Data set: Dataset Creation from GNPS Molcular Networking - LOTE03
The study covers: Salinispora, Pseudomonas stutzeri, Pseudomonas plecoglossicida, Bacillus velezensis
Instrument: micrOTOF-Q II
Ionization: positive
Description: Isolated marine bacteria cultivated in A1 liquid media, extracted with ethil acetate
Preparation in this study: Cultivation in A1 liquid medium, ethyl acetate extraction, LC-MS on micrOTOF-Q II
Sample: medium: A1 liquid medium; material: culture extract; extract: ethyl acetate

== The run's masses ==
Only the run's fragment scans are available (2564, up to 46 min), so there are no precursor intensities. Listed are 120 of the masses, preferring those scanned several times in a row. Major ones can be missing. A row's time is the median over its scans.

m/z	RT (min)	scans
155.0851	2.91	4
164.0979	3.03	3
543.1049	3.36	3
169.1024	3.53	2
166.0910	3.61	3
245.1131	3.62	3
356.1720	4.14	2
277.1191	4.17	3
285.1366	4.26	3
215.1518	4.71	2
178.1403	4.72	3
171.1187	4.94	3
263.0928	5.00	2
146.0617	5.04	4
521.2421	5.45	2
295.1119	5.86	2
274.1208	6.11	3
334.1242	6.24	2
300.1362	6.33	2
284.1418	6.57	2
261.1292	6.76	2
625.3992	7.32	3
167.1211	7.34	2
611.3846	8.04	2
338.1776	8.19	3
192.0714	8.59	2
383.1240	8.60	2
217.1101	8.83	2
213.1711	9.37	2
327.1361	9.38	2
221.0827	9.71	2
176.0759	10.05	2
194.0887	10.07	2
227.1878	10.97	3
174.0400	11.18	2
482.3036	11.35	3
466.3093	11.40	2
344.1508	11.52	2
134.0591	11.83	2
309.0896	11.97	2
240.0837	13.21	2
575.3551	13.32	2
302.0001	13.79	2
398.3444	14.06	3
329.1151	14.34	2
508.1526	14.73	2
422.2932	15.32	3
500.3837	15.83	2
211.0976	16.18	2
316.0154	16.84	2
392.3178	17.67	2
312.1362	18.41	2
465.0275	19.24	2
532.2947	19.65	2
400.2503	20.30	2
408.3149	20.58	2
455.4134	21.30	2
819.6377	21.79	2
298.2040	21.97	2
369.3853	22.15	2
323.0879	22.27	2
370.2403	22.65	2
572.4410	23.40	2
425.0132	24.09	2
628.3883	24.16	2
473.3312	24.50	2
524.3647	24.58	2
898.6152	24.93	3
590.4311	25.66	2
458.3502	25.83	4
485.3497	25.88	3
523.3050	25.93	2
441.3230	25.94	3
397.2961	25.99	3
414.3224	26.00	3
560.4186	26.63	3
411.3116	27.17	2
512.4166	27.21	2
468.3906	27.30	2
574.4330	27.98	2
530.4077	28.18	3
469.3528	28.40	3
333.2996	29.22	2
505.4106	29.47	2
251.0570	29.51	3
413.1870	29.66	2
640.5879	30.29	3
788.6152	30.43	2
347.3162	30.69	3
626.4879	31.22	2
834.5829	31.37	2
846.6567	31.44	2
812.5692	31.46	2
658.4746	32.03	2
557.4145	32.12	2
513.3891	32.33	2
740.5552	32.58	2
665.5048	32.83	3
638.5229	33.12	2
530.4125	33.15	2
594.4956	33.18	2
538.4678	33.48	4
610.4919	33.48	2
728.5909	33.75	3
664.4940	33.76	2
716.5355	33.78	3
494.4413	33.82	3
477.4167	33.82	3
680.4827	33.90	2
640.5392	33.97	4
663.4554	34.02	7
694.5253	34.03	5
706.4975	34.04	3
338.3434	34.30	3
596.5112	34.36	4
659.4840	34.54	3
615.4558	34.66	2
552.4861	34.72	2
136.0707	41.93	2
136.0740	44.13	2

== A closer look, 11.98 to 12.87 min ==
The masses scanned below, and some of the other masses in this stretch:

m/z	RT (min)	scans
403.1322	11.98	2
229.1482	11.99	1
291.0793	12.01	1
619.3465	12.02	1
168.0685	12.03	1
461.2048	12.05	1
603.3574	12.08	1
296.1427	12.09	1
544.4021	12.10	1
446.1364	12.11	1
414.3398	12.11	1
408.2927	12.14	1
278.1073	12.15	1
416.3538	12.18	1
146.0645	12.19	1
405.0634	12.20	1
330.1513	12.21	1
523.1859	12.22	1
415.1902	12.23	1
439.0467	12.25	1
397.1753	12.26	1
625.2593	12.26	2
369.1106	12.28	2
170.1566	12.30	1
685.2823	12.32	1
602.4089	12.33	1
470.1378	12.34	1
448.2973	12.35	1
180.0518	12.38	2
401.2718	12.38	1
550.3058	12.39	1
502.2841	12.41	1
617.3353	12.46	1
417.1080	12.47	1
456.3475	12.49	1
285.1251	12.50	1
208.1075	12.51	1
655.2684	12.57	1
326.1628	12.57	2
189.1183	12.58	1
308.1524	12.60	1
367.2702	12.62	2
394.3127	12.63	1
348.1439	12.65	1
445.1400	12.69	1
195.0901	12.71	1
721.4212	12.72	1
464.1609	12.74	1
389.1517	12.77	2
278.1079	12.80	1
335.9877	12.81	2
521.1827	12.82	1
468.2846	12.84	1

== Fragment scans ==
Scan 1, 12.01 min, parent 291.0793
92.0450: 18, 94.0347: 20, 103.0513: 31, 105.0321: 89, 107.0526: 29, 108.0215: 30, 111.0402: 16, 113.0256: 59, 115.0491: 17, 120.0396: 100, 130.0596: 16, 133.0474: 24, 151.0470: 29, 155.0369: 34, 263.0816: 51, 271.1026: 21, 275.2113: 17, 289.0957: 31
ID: Tentative composition C17H11N2O3+. This ion alone may not settle the call.

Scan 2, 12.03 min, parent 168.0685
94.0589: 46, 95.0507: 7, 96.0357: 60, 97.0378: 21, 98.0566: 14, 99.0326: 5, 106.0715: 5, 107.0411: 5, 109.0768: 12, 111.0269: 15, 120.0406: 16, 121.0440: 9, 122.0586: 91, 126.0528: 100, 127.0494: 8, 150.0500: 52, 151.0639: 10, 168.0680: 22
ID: Fragments with one fitting formula: 95.0507 C6H7O+. No formula scored well. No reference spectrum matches.

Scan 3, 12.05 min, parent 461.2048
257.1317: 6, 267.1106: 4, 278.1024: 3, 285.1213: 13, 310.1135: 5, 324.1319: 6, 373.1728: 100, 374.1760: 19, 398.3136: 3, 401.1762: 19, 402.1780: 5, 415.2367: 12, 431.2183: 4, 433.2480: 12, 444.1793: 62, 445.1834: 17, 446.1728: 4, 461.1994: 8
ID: Losses from the precursor: NH3 to 444.1793. Candidate ion formulas, none certain: C25H30N2NaO5+ 0.15. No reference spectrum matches.

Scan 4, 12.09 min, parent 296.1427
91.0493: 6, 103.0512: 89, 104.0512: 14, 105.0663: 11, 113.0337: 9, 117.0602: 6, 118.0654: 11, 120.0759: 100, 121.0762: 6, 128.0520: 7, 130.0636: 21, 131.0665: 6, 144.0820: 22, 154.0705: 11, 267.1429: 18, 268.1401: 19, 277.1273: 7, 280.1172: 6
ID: Fragments with one fitting formula: 118.0654 C8H8N+, 113.0337 C4H5N2O2+. No formula scored well. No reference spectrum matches.

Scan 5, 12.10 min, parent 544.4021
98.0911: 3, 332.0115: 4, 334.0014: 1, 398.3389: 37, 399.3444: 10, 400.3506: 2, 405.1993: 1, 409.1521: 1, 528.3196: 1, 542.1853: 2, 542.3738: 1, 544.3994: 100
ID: Losses from the precursor: C6H10O4 to 398.3389. Candidate ion formulas, none certain: C33H54NO5+ 0.21. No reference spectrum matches.

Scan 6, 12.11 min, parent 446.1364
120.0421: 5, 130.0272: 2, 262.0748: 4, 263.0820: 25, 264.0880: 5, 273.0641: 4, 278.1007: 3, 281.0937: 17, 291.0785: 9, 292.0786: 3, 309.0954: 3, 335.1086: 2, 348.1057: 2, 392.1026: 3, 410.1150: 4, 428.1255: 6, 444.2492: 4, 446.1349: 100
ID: Losses from the precursor: H2O to 428.1255, 2 H2O to 410.1150, 3 H2O to 392.1026. Candidate ion formulas, none certain: C24H20N3O6+ 0.34; C22H25NO7P+ 0.25. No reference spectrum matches.

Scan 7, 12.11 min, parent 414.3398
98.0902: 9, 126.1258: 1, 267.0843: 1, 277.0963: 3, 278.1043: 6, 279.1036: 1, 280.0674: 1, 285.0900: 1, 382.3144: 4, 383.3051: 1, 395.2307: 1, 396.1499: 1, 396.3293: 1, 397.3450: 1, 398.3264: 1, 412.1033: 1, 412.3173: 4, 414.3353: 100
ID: Ion formula C27H44NO2+; adduct and structure open. This scan alone may not settle the call.

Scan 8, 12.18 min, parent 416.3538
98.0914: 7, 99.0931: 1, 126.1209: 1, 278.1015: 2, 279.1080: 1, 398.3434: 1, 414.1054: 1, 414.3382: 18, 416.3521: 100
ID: Ion formula C27H46NO2+; adduct and structure open.

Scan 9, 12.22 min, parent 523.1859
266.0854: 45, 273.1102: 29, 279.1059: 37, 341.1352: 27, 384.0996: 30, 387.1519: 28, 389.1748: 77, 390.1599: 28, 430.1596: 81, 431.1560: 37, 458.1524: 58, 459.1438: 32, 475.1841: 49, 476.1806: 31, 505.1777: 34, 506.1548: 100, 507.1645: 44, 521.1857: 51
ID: Losses from the precursor: NH3 to 506.1548, CH4S to 475.1841. No formula scored well. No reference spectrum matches.

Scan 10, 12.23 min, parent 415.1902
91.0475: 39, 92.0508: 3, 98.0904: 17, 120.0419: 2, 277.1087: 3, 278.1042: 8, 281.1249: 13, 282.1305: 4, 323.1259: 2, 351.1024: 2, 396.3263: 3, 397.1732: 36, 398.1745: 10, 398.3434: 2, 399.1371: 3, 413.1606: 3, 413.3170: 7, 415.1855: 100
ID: Tentative composition C22H27N2O6+. This scan alone may not settle the call.

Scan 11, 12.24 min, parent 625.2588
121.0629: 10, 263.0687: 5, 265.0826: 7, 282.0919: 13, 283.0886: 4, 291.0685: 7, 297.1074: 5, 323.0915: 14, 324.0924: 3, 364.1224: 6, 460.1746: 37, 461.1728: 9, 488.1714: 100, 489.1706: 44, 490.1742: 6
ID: C36H37N2O8+; most likely C36H36N2O8 as [M+H]+. No structure assigned. (p = 0.99).
Ranked candidates for C36H36N2O8 [M+H]+:
- Cannabisin D, COc1cc(C2c3cc(O)c(OC)cc3C=C(C(=O)NCCc3ccc(O)cc3)C2C(=O)NCCc2ccc(O)cc2)ccc1O (11%)
- COc1cc(C2c3cc(O)c(OC)cc3C(=CC(=O)NCCc3ccc(O)cc3)C2C(=O)NCCc2ccc(O)cc2)ccc1O (5%)
- Grossamide or its isomer, COc1cc(C2Oc3c(OC)cc(C=CC(=O)NCCc4ccc(O)cc4)cc3C2C(=O)NCCc2ccc(O)cc2)ccc1O (3%)
- COc1cc(C=C(C(=O)NCCc2ccc(O)cc2)C(=Cc2ccc(O)c(OC)c2)C(=O)NCCc2ccc(O)cc2)ccc1O (3%)
- none of these (78%)
Assigned peaks:
- 488.1714 C28H26NO7+
- 323.0915 C19H15O5+
- 297.1074 C13H17N2O6+
- 283.0886 C19H11N2O+
- 282.0919 C20H12NO+
- 265.0826 C12H13N2O5+

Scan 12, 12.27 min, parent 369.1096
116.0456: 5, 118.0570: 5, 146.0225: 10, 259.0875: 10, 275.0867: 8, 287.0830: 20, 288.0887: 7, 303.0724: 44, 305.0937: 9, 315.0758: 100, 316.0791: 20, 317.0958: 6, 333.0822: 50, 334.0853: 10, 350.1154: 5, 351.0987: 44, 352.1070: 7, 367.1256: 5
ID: C19H17N2O6+; most likely C19H16N2O6 as [M+H]+. No structure assigned. (p = 0.92).
Assigned peaks:
- 351.0987 C19H15N2O5+ (H2O lost)
- 315.0758 C19H11N2O3+ (3 H2O lost)
- 305.0937 C18H13N2O3+ (CH2O2 + H2O lost)
- 287.0830 C18H11N2O2+
- 259.0875 C17H11N2O+

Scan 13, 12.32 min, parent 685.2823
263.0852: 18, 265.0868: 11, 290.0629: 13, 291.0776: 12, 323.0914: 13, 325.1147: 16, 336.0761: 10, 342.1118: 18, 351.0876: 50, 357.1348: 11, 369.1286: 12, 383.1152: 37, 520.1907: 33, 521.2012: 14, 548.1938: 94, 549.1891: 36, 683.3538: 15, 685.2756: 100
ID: [M+H]+ of C38H40N2O10; best candidate, uncertain: COc1cc(C2c3c(cc(OC)c(O)c3OC)C=C(C(=O)NCCc3ccc(O)cc3)C2C(=O)NCCc2ccc(O)cc2)cc(OC)c1O. (p = 0.52).
Ranked candidates for C38H40N2O10 [M+H]+:
- COc1cc(C2c3c(cc(OC)c(O)c3OC)C=C(C(=O)NCCc3ccc(O)cc3)C2C(=O)NCCc2ccc(O)cc2)cc(OC)c1O (52%)
- none of these (48%)
Assigned peaks:
- 685.2756 C38H41N2O10+ precursor
- 548.1938 C30H30NO9+
- 520.1907 C36H26NO3+
- 383.1152 C21H19O7+
- 357.1348 C20H21O6+
- 351.0876 C20H15O6+
- 342.1118 C22H16NO3+
- 325.1147 C12H21O10+
- 323.0914 C19H15O5+
- 291.0776 C17H11N2O3+
- 265.0868 C17H13O3+

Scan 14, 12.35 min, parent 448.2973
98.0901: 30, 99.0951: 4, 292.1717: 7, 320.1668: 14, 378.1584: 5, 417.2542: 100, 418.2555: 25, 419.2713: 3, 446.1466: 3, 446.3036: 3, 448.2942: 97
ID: Losses from the precursor: CH5N to 417.2542. Candidate ion formulas, none certain: C28H38N3O2+ 0.13. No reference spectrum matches.

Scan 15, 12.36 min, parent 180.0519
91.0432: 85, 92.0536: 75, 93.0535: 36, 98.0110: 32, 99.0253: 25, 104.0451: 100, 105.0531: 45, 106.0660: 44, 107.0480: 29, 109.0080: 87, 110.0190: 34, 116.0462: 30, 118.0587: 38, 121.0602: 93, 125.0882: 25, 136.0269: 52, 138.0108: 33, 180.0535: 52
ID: Fragments with one fitting formula: 106.0660 C7H8N+. No formula scored well. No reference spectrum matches.

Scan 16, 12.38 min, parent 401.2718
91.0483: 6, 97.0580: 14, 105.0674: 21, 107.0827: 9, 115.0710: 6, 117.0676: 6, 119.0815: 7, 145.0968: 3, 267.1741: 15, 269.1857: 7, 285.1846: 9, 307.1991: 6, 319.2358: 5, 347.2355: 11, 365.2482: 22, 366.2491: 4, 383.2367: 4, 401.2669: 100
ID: Tentative composition C25H37O4+.

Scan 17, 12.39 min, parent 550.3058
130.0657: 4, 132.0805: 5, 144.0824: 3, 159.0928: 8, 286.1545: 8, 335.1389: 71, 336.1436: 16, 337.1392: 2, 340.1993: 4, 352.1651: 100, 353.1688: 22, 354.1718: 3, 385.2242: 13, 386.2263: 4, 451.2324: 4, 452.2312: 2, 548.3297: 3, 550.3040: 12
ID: No formula scored well. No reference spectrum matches.

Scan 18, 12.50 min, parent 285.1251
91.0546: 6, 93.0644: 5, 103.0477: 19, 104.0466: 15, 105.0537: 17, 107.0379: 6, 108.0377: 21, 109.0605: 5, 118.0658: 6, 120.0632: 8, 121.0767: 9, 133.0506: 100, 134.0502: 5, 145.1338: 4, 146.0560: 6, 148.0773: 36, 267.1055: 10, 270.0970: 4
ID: Tentative composition C16H17N2O3+. Much of the strong signal is not assigned to this ion.

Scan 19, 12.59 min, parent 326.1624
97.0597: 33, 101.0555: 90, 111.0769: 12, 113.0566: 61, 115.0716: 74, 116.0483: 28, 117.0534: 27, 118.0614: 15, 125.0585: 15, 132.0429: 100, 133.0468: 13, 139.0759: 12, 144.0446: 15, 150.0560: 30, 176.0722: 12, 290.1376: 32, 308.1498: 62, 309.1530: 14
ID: Losses from the precursor: H2O to 308.1498. Fragments with one fitting formula: 117.0534 C5H9O3+. No formula scored well. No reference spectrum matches.

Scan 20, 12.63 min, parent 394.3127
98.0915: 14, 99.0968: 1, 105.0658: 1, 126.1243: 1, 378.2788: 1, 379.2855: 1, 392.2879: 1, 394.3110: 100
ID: Ion formula C27H40NO+; adduct and structure open.

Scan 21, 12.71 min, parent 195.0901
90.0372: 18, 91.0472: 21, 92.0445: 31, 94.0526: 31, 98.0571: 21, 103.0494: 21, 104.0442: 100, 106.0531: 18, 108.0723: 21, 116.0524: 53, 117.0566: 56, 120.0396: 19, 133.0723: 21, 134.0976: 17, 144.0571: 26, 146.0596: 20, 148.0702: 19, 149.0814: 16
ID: Fragments with one fitting formula: 103.0494 C3H7N2O2+. No formula scored well. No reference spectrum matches.

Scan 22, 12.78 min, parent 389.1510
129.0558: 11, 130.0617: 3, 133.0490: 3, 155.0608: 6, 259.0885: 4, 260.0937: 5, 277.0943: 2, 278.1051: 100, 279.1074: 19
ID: Candidate ion formulas, none certain: C23H21N2O4+ 0.55. If C23H21N2O4+: fragments: 260.0937 C14H14NO4+, 259.0885 C17H11N2O+, 155.0608 C10H7N2+, 129.0558 C6H9O3+. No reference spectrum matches.

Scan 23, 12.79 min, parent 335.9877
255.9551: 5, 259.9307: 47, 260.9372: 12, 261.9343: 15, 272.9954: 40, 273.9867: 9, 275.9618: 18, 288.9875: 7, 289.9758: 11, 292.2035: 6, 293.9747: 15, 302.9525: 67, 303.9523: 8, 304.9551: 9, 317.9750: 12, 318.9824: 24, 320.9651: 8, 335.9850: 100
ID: Reads as inorganic or metal-containing ion. (p = 0.80)

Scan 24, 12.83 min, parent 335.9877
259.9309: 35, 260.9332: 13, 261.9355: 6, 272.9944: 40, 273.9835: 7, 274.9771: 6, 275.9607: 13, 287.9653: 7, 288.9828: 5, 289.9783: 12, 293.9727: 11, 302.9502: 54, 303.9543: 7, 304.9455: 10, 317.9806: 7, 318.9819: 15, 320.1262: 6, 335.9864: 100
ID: Reads as inorganic or metal-containing ion. (p = 0.80)

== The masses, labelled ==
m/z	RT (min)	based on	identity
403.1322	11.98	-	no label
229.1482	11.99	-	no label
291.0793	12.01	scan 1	tentatively C17H11N2O3+
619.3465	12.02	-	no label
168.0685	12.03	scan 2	no label
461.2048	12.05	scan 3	no label
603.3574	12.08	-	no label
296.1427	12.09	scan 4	no label
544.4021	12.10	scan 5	no label
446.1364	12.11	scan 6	no label
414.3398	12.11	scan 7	probably C27H44NO2+
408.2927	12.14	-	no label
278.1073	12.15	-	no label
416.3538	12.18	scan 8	probably C27H46NO2+
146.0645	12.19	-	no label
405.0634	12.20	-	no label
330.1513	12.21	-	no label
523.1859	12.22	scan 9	no label
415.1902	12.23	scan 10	tentatively C22H27N2O6+
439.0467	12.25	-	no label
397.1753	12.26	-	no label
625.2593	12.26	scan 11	probably C36H36N2O8 [M+H]+
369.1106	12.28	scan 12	probably C19H16N2O6 [M+H]+
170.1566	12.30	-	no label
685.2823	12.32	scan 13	tentatively COc1cc(C2c3c(cc(OC)c(O)c3OC)C=C(C(=O)NCCc3ccc(O)cc3)C2C(=O)NCCc2ccc(O)cc2)cc(OC)c1O, C38H40N2O10 [M+H]+
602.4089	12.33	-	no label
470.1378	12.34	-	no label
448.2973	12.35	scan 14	no label
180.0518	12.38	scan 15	no label
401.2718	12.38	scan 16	tentatively C25H37O4+
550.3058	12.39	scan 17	no label
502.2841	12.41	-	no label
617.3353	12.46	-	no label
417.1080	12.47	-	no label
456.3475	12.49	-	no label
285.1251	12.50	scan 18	tentatively C16H17N2O3+ (the spectrum may be mixed)
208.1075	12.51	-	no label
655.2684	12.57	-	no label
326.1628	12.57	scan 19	no label
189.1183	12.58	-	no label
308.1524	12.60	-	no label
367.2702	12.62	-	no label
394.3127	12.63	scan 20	probably C27H40NO+
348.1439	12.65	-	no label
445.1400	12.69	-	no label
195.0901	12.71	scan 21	no label
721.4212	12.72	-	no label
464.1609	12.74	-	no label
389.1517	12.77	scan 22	no label
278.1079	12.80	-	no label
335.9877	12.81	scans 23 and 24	probably an inorganic or metal-containing ion
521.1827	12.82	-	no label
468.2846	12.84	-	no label